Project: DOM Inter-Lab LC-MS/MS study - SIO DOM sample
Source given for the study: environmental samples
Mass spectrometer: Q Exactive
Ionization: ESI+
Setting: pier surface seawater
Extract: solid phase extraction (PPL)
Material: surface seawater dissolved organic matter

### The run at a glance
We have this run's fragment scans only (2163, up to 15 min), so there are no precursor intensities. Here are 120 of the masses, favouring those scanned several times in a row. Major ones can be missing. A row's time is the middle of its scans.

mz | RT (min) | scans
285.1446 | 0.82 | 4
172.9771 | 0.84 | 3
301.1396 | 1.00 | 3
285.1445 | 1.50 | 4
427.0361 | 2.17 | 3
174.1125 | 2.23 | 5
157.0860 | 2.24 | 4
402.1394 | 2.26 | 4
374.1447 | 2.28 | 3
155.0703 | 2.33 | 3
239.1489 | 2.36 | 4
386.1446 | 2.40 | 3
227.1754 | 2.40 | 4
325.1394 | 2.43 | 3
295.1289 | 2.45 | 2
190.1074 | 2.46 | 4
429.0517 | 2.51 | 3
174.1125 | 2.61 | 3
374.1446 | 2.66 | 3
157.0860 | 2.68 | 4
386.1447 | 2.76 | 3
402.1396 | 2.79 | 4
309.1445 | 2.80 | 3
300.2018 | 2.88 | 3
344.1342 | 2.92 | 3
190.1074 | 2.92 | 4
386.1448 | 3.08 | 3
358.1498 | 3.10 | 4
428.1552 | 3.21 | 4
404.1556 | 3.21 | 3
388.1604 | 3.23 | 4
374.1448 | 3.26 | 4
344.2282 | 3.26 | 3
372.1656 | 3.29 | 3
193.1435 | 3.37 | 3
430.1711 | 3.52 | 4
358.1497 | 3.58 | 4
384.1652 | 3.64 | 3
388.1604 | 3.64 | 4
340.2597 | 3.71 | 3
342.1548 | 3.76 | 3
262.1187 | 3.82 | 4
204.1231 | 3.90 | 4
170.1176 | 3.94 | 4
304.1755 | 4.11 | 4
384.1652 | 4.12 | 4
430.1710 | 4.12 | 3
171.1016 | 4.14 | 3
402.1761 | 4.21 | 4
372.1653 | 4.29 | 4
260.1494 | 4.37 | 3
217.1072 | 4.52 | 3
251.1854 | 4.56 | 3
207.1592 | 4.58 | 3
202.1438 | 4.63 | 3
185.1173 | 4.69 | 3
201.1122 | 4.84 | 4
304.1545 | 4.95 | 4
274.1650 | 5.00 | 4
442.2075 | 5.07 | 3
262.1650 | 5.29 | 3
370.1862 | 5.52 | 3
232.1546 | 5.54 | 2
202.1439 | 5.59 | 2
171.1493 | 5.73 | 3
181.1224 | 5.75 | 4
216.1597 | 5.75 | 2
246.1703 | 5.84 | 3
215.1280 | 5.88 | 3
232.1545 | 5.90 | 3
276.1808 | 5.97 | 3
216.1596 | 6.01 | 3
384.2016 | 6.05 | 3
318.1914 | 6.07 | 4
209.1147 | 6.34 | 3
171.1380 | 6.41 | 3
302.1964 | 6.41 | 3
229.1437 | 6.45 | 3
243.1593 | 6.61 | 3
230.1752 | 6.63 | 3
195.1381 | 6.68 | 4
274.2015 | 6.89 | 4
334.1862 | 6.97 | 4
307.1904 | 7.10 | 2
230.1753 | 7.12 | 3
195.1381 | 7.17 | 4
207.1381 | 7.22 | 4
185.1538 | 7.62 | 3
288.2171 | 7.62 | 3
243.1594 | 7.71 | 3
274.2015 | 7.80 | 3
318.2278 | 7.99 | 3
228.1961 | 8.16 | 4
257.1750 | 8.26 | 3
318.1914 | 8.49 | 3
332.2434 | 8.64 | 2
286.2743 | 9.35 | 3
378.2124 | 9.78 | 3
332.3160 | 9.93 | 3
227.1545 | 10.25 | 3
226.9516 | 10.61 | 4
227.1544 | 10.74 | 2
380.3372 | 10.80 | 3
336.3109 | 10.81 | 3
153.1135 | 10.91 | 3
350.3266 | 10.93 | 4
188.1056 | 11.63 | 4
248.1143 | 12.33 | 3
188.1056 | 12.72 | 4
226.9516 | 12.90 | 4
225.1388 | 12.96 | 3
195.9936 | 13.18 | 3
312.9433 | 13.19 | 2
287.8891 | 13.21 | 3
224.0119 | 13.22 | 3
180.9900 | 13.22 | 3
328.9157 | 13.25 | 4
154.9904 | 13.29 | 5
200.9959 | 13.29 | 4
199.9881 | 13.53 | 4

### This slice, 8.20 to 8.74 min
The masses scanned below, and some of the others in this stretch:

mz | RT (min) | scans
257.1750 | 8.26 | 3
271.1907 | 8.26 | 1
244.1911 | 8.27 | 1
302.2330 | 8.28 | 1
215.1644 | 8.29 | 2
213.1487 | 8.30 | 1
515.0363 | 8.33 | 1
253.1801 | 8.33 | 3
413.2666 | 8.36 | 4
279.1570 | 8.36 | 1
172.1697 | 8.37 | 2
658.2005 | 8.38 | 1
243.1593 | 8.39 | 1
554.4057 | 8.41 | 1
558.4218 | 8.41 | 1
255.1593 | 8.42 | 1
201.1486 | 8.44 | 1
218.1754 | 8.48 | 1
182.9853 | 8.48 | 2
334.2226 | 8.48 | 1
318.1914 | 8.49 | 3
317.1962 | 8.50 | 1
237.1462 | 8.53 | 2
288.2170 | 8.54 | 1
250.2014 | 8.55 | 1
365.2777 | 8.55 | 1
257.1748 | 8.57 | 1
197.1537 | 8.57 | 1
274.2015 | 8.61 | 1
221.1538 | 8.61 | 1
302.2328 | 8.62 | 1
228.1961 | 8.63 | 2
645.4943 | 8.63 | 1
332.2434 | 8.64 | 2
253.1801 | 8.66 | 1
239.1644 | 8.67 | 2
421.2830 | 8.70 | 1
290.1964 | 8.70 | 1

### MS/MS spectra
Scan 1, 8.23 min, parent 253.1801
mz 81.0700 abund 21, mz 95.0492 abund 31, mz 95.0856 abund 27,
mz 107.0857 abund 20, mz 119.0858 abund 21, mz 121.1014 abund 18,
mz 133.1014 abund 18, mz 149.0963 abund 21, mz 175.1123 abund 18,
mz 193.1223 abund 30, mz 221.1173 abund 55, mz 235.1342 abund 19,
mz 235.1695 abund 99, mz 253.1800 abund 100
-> C15H25O3+; most likely C15H24O3 as [M+H]+. No structure assigned.
Ranked candidates for C15H24O3 [M+H]+: 9-(3,5-dimethylfuran-2-yl)-nonanoic acid, Cc1cc(C)c(CCCCCCCCC(=O)O)o1 (0.06) | 3-Methyl-5-propyl-2-furanheptanoic acid, CCCc1cc(C)c(CCCCCCC(=O)O)o1 (0.04) | other (0.90)
Fragment ions: 253.1800: precursor | 235.1695: C15H23O2+ loss of H2O | 193.1223: C12H17O2+ loss of C3H8O | 175.1123: C12H15O+ | 149.0963: C10H13O+ | 133.1014: C10H13+ | 121.1014: C9H13+ | 119.0858: C9H11+ | 107.0857: C8H11+ | 95.0856: C7H11+ | 95.0492: C6H7O+ | 81.0700: C6H9+

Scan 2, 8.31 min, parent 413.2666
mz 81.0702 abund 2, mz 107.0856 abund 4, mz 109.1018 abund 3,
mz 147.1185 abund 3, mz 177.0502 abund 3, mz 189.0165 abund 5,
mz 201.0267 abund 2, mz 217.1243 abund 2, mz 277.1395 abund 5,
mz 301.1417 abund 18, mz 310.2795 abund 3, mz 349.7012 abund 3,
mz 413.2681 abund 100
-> Tentatively Dioctyl Phthalate, CCCCCCCCOC(=O)c1ccccc1C(=O)OCCCCCCCC or a related isomer (C24H38O4, [M+Na]+). Likely class: Benzene and substituted derivatives.
Ranked candidates for C24H38O4 [M+Na]+: Dioctyl Phthalate, CCCCCCCCOC(=O)c1ccccc1C(=O)OCCCCCCCC (0.43) | Diisooctyl phthalate, CC(C)CCCCCOC(=O)c1ccccc1C(=O)OCCCCCC(C)C (0.10) | CCCCCCC(C)OC(=O)c1ccccc1C(=O)OC(C)CCCCCC (0.04) | other (0.43)
Fragment ions: 413.2681: precursor | 301.1417: C16H22NaO4+ | 189.0165: C8H6NaO4+ | 109.1018: C8H13+ | 107.0856: C8H11+ | 81.0702: C6H9+

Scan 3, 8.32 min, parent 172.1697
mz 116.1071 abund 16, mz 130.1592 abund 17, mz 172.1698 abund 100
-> C10H22NO+; most likely C10H21NO as [M+H]+. No structure assigned. Likely class: Carboxylic acids and derivatives.
Ranked candidates for C10H21NO [M+H]+: N,N-Dibutylacetamide, CCCCN(CCCC)C(C)=O (0.39) | other (0.61)
Fragment ions: 172.1698: precursor | 130.1592: C8H20N+ loss of C2H2O | 116.1071: C6H14NO+ loss of C4H8

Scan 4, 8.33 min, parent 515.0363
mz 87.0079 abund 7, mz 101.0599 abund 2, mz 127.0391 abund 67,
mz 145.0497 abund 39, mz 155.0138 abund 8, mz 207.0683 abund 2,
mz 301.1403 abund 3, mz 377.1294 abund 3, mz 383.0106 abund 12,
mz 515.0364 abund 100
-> Fragments with one fitting formula: 145.0497 C6H9O4+, 127.0391 C6H7O3+, 87.0079 C3H3O3+. No formula scored well. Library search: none.

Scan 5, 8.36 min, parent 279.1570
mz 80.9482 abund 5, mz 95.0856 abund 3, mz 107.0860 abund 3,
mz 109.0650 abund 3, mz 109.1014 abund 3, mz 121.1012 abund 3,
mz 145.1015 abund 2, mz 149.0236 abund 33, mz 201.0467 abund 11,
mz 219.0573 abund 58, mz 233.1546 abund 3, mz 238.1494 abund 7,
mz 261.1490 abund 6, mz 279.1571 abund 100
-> Ion formula probably C14H24NaO4+. This ion alone may not settle the call.

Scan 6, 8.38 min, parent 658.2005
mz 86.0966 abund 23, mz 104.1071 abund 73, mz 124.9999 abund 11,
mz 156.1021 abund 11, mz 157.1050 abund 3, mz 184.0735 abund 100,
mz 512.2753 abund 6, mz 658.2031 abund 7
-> Fragments with one fitting formula: 156.1021 C8H14NO2+, 104.1071 C5H14NO+, 86.0966 C5H12N+. Possible markers: 104.1071 (choline). No formula scored well. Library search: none.

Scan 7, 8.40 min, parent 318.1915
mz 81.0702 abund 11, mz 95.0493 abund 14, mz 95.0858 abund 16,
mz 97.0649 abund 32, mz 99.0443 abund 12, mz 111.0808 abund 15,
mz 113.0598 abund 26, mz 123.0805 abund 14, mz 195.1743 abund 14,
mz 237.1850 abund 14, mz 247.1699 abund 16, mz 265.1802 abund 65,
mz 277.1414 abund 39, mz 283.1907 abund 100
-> Ion formula C15H28NO6+; adduct and structure open. This scan alone may not settle the call. Some main peaks are unassigned, so the spectrum may be mixed.

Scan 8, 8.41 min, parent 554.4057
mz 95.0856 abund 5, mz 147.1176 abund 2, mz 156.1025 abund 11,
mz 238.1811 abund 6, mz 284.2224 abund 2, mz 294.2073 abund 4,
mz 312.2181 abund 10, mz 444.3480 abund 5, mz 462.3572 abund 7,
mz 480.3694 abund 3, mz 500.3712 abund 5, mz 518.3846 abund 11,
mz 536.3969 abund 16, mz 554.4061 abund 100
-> C31H56NO7+; most likely C31H55NO7 as [M+H]+. No structure assigned.
Fragment ions: 554.4061: precursor | 518.3846: C31H52NO5+ loss of 2 H2O | 480.3694: C28H50NO5+ loss of C3H6O2 | 462.3572: C28H48NO4+ loss of C3H8O3 | 444.3480: C28H46NO3+ | 312.2181: C17H30NO4+ | 294.2073: C17H28NO3+ | 284.2224: C16H30NO3+ | 238.1811: C14H24NO2+ | 156.1025: C8H14NO2+ | 147.1176: C11H15+ | 95.0856: C7H11+

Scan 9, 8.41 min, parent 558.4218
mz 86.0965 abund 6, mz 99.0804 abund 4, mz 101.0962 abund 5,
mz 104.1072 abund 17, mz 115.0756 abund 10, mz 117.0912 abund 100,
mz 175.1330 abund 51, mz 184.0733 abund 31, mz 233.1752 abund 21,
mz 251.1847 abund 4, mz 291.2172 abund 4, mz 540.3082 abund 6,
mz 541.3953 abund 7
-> Fragments with one fitting formula: 117.0912 C6H13O2+, 115.0756 C6H11O2+, 104.1072 C5H14NO+, 86.0965 C5H12N+. Possible markers: 104.1072 (choline). No formula scored well. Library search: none.

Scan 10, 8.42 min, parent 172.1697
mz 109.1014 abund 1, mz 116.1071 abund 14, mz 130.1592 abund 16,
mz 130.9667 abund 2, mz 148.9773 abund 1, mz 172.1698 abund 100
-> C10H22NO+; most likely C10H21NO as [M+H]+. No structure assigned. Likely class: Carboxylic acids and derivatives.
Ranked candidates for C10H21NO [M+H]+: N,N-Dibutylacetamide, CCCCN(CCCC)C(C)=O (0.17) | other (0.83)
Fragment ions: 172.1698: precursor | 130.1592: C8H20N+ loss of C2H2O | 116.1071: C6H14NO+ loss of C4H8 | 109.1014: C8H13+

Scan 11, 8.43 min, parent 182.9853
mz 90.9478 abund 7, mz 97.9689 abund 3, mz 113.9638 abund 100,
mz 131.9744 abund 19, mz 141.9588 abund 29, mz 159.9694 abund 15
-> Reads as inorganic or metal-containing ion.

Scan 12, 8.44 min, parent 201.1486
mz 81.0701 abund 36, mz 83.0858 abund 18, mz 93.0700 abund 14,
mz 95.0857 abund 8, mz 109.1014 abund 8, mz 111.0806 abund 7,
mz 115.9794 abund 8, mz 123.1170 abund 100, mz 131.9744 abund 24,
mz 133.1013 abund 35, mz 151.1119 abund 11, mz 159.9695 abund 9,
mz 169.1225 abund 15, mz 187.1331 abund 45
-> C11H21O3+; most likely C11H20O3 as [M+H]+. No structure assigned. Likely class: Fatty Acyls.
Ranked candidates for C11H20O3 [M+H]+: Methyl 9-oxodecanoate, COC(=O)CCCCCCCC(C)=O (0.43) | methyl (2S,4S,6R)-2,4,6-trimethyl-7-oxoheptanoate, COC(=O)C(C)CC(C)CC(C)C=O (0.05) | other (0.52)
Fragment ions: 187.1331: C10H19O3+ loss of CH2 | 169.1225: C10H17O2+ loss of CH4O | 151.1119: C10H15O+ | 133.1013: C10H13+ | 123.1170: C9H15+ loss of C2H6O3 | 111.0806: C7H11O+ loss of C4H10O2 | 109.1014: C8H13+ loss of C3H8O3 | 95.0857: C7H11+ | 93.0700: C7H9+ | 83.0858: C6H11+ | 81.0701: C6H9+

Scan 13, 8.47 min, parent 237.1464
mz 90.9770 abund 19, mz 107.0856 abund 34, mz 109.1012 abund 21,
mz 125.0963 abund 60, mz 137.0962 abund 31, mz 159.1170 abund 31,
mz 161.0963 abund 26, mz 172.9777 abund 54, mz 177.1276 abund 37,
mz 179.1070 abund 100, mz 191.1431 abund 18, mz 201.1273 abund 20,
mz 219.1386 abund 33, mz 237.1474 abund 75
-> C12H22NaO3+; most likely C12H22O3 as [M+Na]+. No structure assigned. This ion alone may not settle the call.
Fragment ions: 237.1474: precursor | 177.1276: C12H17O+ | 159.1170: C12H15+ | 137.0962: C9H13O+ | 125.0963: C8H13O+ | 109.1012: C8H13+ | 107.0856: C8H11+

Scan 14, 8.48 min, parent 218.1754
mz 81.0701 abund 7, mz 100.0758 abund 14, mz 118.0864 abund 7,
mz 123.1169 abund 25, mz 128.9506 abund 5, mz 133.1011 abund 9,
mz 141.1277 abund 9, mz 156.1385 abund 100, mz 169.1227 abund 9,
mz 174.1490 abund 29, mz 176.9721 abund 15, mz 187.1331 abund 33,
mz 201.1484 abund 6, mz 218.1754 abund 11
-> Elutes with scan 12, and together they fit one molecule, C11H20O3, as [M+H]+ there and [M+NH4]+ here. That would make the ion C11H24NO3+.
Fragment ions: 218.1754: precursor | 201.1484: C11H21O3+ loss of NH3 | 187.1331: C10H19O3+ loss of CH5N | 174.1490: C9H20NO2+ loss of C2H4O | 169.1227: C10H17O2+ | 156.1385: C9H18NO+ loss of C2H6O2 | 141.1277: C9H17O+ loss of C2H7NO2 | 133.1011: C10H13+ | 123.1169: C9H15+ | 118.0864: C5H12NO2+ | 100.0758: C5H10NO+ | 81.0701: C6H9+

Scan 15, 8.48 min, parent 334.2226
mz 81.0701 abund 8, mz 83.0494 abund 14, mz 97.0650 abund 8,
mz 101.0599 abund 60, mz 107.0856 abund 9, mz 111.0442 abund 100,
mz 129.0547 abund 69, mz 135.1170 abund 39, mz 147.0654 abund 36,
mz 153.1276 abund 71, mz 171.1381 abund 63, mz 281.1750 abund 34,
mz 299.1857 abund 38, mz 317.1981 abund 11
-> C16H32NO6+; most likely C16H28O6 as [M+NH4]+. No structure assigned.
Ranked candidates for C16H28O6 [M+NH4]+: O=C(O)CCCCCCCCCOC(=O)CCCCC(=O)O (in silico) (0.17) | other (0.83)
Fragment ions: 299.1857: C16H27O5+ loss of H2O + NH3 | 281.1750: C16H25O4+ loss of 2 H2O + NH3 | 171.1381: C10H19O2+ | 153.1276: C10H17O+ | 147.0654: C6H11O4+ | 135.1170: C10H15+ | 129.0547: C6H9O3+ | 111.0442: C6H7O2+ | 107.0856: C8H11+ | 101.0599: C5H9O2+ | 97.0650: C6H9O+ | 83.0494: C5H7O+ | 81.0701: C6H9+

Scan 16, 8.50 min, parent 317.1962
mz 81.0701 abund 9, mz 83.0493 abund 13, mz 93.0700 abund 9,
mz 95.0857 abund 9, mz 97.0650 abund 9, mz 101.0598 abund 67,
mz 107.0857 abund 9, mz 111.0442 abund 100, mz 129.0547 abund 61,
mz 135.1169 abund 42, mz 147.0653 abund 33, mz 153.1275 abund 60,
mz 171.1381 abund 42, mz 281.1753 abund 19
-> Appears at about the same time as scan 15, and together they fit one molecule, C16H28O6, as [M+NH4]+ there and [M+H]+ here. That would make the ion C16H29O6+.
Fragment ions: 281.1753: C16H25O4+ loss of 2 H2O | 171.1381: C10H19O2+ | 153.1275: C10H17O+ | 147.0653: C6H11O4+ | 135.1169: C10H15+ | 129.0547: C6H9O3+ | 111.0442: C6H7O2+ | 107.0857: C8H11+ | 101.0598: C5H9O2+ | 97.0650: C6H9O+ | 95.0857: C7H11+ | 93.0700: C7H9+ | 83.0493: C5H7O+ | 81.0701: C6H9+

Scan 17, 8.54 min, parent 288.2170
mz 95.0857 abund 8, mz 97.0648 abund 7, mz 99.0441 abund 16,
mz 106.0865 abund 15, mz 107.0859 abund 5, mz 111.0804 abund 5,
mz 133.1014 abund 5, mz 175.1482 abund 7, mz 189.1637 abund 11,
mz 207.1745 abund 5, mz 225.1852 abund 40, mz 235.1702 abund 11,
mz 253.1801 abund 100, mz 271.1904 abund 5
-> Ion formula C15H30NO4+; adduct and structure open.
Fragment ions: 271.1904: C15H27O4+ loss of NH3 | 253.1801: C15H25O3+ loss of H2O + NH3 | 235.1702: C15H23O2+ loss of 2 H2O + NH3 | 225.1852: C14H25O2+ loss of CH5NO2 | 207.1745: C14H23O+ | 189.1637: C14H21+ | 175.1482: C13H19+ | 133.1014: C10H13+ | 111.0804: C7H11O+ | 107.0859: C8H11+ | 99.0441: C5H7O2+ | 97.0648: C6H9O+ | 95.0857: C7H11+

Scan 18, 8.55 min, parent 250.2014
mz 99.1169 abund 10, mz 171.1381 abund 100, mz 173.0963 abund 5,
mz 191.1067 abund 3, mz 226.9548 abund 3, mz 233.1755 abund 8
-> Ion formula C12H28NO4+; adduct and structure open.
Ranked candidates for C12H24O4 [M+NH4]+: 2-(2-hydroxyethoxy)ethyl octanoate, CCCCCCCC(=O)OCCOCCO (0.26) | 2-(2-hydroxyethoxy)ethyl 6-methylheptanoate, CC(C)CCCCC(=O)OCCOCCO (0.09) | other (0.65)
Fragment ions: 233.1755: C12H25O4+ loss of NH3 | 171.1381: C10H19O2+ | 99.1169: C7H15+

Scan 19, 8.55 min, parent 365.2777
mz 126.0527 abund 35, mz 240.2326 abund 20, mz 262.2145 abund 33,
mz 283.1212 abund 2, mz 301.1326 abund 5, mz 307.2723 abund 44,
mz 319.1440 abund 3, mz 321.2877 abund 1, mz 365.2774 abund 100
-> [M+Na]+ of C19H38N2O3: Lauramidopropyl betaine, CCCCCCCCCCCC(=O)NCCC[N+](C)(C)CC(=O)[O-], or an isomer much like it.
Fragment ions: 365.2774: precursor | 307.2723: C17H36N2NaO+ loss of C2H2O2 | 262.2145: C15H29NNaO+ | 240.2326: C15H30NO+ | 126.0527: C4H9NNaO2+

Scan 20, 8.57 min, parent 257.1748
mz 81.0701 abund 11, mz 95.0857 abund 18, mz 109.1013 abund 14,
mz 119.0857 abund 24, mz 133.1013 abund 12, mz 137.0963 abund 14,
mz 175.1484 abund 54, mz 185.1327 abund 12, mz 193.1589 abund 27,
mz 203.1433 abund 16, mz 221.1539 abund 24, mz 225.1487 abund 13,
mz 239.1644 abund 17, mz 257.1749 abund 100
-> Ion formula C14H25O4+; adduct and structure open. Likely class: Fatty Acyls.
Fragment ions: 257.1749: precursor | 239.1644: C14H23O3+ loss of H2O | 225.1487: C13H21O3+ loss of CH4O | 221.1539: C14H21O2+ loss of 2 H2O | 203.1433: C14H19O+ loss of 3 H2O | 193.1589: C13H21O+ loss of CH2O2 + H2O | 185.1327: C14H17+ | 175.1484: C13H19+ | 137.0963: C9H13O+ | 133.1013: C10H13+ | 119.0857: C9H11+ | 109.1013: C8H13+ | 95.0857: C7H11+ | 81.0701: C6H9+

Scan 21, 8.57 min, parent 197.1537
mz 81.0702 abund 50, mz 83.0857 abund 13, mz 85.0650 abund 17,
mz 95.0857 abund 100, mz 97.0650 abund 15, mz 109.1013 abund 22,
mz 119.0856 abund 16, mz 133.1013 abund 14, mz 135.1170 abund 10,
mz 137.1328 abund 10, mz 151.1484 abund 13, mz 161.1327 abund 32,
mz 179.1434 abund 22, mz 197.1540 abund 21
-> Level 3: related to the [M+H-H2O]+ ion of 10-Hydroxydecanoic acid, O=C(O)CCCCCCCCCO, with +C2H2 (+26.0157 Da). Ion formula C12H21O2+. Suggests C2H2 more (two carbons and a double bond). The scaffold is a hypothesis.
Fragment ions: 197.1540: precursor | 179.1434: C12H19O+ loss of H2O | 161.1327: C12H17+ loss of 2 H2O | 137.1328: C10H17+ loss of C2H4O2 | 135.1170: C10H15+ loss of C2H6O2 | 133.1013: C10H13+ | 119.0856: C9H11+ | 109.1013: C8H13+ loss of C4H8O2 | 97.0650: C6H9O+ | 95.0857: C7H11+ | 85.0650: C5H9O+ | 83.0857: C6H11+ | 81.0702: C6H9+

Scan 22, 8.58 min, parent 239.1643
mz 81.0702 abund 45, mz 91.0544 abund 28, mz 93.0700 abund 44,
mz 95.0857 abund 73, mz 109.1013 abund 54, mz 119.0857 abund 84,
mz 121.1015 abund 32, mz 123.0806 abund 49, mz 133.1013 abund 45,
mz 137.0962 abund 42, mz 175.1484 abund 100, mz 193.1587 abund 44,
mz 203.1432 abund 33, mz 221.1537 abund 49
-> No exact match. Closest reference: Brassylic acid, O=C(O)CCCCCCCCCCCC(=O)O ([M+H-H2O]+ 227.1642), shifted by +12.0000 (+C). Ion formula C14H23O3+. Treat the relationship as a lead only.
Fragment ions: 221.1537: C14H21O2+ loss of H2O | 203.1432: C14H19O+ loss of 2 H2O | 193.1587: C13H21O+ loss of CH2O2 | 175.1484: C13H19+ loss of CH2O2 + H2O | 137.0962: C9H13O+ | 133.1013: C10H13+ | 123.0806: C8H11O+ | 121.1015: C9H13+ | 119.0857: C9H11+ | 109.1013: C8H13+ | 95.0857: C7H11+ | 93.0700: C7H9+ | 91.0544: C7H7+ | 81.0702: C6H9+

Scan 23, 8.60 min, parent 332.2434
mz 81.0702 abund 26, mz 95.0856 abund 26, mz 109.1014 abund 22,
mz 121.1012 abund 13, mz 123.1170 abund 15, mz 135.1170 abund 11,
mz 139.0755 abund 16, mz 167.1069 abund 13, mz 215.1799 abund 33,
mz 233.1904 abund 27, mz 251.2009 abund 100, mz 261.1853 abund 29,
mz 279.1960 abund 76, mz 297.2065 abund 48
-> Ion formula C17H34NO5+; adduct and structure open.
Fragment ions: 297.2065: C17H29O4+ loss of H2O + NH3 | 279.1960: C17H27O3+ loss of 2 H2O + NH3 | 261.1853: C17H25O2+ | 251.2009: C16H27O2+ | 233.1904: C16H25O+ | 215.1799: C16H23+ | 167.1069: C10H15O2+ | 139.0755: C8H11O2+ | 135.1170: C10H15+ | 123.1170: C9H15+ | 121.1012: C9H13+ | 109.1014: C8H13+ | 95.0856: C7H11+ | 81.0702: C6H9+

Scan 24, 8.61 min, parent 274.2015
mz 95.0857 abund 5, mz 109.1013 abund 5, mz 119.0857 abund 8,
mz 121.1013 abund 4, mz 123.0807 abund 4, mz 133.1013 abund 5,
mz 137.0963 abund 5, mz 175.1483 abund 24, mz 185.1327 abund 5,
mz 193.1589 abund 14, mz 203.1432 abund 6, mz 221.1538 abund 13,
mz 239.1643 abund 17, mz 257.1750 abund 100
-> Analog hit: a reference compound | NC(CCCCCC(=O)O)CCCCC(=O)O | [M+H]+ | delta +28.0313 | +C2H4. Likely C14H27NO4, observed as [M+H]+. The formula is firmer than the structure.
Fragment ions: 257.1750: C14H25O4+ loss of NH3 | 239.1643: C14H23O3+ loss of H2O + NH3 | 221.1538: C14H21O2+ loss of 2 H2O + NH3 | 203.1432: C14H19O+ | 193.1589: C13H21O+ | 185.1327: C14H17+ | 175.1483: C13H19+ | 137.0963: C9H13O+ | 133.1013: C10H13+ | 123.0807: C8H11O+ | 121.1013: C9H13+ | 119.0857: C9H11+ | 109.1013: C8H13+ | 95.0857: C7H11+

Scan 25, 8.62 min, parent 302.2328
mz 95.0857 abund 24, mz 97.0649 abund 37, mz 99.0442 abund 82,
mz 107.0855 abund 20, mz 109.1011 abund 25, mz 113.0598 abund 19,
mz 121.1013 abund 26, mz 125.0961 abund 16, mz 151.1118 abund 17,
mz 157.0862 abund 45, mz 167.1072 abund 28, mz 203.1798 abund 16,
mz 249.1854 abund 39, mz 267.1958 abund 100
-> C16H32NO4+; most likely C16H28O4 as [M+NH4]+. No structure assigned.
Fragment ions: 267.1958: C16H27O3+ loss of H2O + NH3 | 249.1854: C16H25O2+ loss of 2 H2O + NH3 | 203.1798: C15H23+ | 157.0862: C8H13O3+ | 151.1118: C10H15O+ | 125.0961: C8H13O+ | 121.1013: C9H13+ | 113.0598: C6H9O2+ | 109.1011: C8H13+ | 107.0855: C8H11+ | 99.0442: C5H7O2+ | 97.0649: C6H9O+ | 95.0857: C7H11+

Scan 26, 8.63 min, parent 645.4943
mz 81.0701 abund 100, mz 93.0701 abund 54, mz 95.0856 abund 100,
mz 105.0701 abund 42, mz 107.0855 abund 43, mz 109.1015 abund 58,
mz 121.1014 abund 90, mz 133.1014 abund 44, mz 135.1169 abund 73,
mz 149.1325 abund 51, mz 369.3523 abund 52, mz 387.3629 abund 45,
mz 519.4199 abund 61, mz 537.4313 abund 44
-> Ion formula probably C36H69O9+. This ion alone may not settle the call.
Fragment ions: 149.1325: C11H17+ | 135.1169: C10H15+ | 133.1014: C10H13+ | 121.1014: C9H13+ | 109.1015: C8H13+ | 107.0855: C8H11+ | 105.0701: C8H9+ | 95.0856: C7H11+ | 93.0701: C7H9+ | 81.0701: C6H9+

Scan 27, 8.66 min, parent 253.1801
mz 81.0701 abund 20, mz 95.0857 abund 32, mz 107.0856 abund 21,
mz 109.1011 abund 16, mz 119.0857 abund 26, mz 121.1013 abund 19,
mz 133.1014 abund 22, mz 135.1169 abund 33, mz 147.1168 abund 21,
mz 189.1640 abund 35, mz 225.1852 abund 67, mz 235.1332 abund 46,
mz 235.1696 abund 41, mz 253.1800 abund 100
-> Ion formula C15H25O3+; adduct and structure open.
Fragment ions: 253.1800: precursor | 235.1696: C15H23O2+ loss of H2O | 225.1852: C14H25O2+ loss of CO | 189.1640: C14H21+ loss of CH2O2 + H2O | 147.1168: C11H15+ | 135.1169: C10H15+ | 133.1014: C10H13+ | 121.1013: C9H13+ | 119.0857: C9H11+ | 109.1011: C8H13+ | 107.0856: C8H11+ | 95.0857: C7H11+ | 81.0701: C6H9+

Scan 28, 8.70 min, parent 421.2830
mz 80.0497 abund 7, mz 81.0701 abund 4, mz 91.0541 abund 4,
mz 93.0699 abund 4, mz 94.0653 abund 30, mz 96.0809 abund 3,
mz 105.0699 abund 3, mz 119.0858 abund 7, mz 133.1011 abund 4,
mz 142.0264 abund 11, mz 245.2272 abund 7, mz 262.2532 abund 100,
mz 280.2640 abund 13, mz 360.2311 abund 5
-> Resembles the [M+H]+ spectrum of Sphingosyl PE (d18:1) (CCCCCCCCCCCCCC=CC(O)C(N)COP(=O)([O-])OCC[NH3+], m/z 423.2982); the precursor differs by -H2. That gives C20H41N2O5P ([M+H]+). Treat the relationship as a lead only.
Fragment ions: 360.2311: C18H35NO4P+ loss of C2H7NO | 280.2640: C18H34NO+ | 262.2532: C18H32N+ | 245.2272: C18H29+ | 142.0264: C2H9NO4P+ | 133.1011: C10H13+ | 119.0858: C9H11+ | 105.0699: C8H9+ | 96.0809: C6H10N+ | 94.0653: C6H8N+ | 93.0699: C7H9+ | 91.0541: C7H7+ | 81.0701: C6H9+ | 80.0497: C5H6N+

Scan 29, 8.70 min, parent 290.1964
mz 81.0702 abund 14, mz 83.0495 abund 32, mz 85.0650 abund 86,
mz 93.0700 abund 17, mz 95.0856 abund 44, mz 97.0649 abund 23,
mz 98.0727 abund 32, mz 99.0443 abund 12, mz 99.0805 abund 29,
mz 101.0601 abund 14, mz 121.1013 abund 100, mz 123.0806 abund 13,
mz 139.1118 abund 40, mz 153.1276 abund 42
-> Ion formula C14H28NO5+; adduct and structure open.
Fragment ions: 153.1276: C10H17O+ | 139.1118: C9H15O+ | 123.0806: C8H11O+ | 121.1013: C9H13+ | 101.0601: C5H9O2+ | 99.0805: C6H11O+ | 99.0443: C5H7O2+ | 97.0649: C6H9O+ | 95.0856: C7H11+ | 93.0700: C7H9+ | 85.0650: C5H9O+ | 83.0495: C5H7O+ | 81.0702: C6H9+

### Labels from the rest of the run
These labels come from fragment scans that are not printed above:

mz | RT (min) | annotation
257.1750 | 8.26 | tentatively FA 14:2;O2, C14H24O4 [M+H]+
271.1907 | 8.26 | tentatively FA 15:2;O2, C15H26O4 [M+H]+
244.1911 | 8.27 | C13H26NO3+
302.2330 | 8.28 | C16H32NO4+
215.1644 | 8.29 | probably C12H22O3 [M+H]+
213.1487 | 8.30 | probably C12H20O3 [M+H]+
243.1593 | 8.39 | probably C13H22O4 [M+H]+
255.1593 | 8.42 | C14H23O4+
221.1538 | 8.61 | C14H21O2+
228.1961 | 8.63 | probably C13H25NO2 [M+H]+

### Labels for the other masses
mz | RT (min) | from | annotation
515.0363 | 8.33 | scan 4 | unknown
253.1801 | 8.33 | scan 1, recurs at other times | probably C15H24O3 [M+H]+ (perhaps background, or a peak's tail)
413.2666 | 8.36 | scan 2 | tentatively Dioctyl Phthalate or an isomer, C24H38O4 [M+Na]+, usually a lab contaminant
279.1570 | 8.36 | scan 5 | tentatively C14H24NaO4+
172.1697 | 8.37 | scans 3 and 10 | probably C10H21NO [M+H]+
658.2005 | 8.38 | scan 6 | unknown
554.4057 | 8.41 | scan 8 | probably C31H55NO7 [M+H]+
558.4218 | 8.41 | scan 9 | unknown
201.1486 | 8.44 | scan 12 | probably C11H20O3 [M+H]+
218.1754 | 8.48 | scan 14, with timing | probably [M+NH4]+ of the molecule that gives 201.1486 (C11H20O3)
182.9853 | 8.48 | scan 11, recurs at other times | probably an inorganic or metal-containing ion (perhaps background, or a peak's tail)
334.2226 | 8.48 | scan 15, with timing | probably [M+NH4]+ of the molecule that gives 317.1962 (C16H28O6)
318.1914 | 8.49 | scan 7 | probably C15H28NO6+ (the spectrum may be mixed)
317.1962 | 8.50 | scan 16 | probably C16H28O6 [M+H]+
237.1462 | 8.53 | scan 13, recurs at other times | probably C12H22O3 [M+Na]+ (perhaps background, or a peak's tail)
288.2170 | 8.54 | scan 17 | C15H30NO4+
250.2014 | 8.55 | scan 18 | C12H28NO4+
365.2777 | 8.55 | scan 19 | Lauramidopropyl betaine or an isomer, C19H38N2O3 [M+Na]+, usually a lab contaminant
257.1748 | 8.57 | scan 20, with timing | probably [M+H-NH3]+ of the molecule that gives 274.2015 (C14H27NO4)
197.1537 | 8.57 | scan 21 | C12H21O2+
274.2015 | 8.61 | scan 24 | probably C14H27NO4 [M+H]+
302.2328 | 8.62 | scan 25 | probably C16H28O4 [M+NH4]+
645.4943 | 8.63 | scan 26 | tentatively C36H69O9+
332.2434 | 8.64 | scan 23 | C17H34NO5+
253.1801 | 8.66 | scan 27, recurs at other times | C15H25O3+ (perhaps background, or a peak's tail)
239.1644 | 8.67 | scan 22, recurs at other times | C14H23O3+ (perhaps background, or a peak's tail)
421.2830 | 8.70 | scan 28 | probably C20H41N2O5P [M+H]+
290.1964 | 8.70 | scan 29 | C14H28NO5+

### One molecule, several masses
- At 8.44 min, 2 masses probably come from one molecule, C11H20O3: 201.1486 [M+H]+ and 218.1754 [M+NH4]+.
- At 8.50 min, 2 masses probably come from one molecule, C16H28O6: 317.1962 [M+H]+ and 334.2226 [M+NH4]+.
- At 8.61 min, 2 masses probably come from one molecule, C14H27NO4: 274.2015 [M+H]+ and 257.1748 [M+H-NH3]+.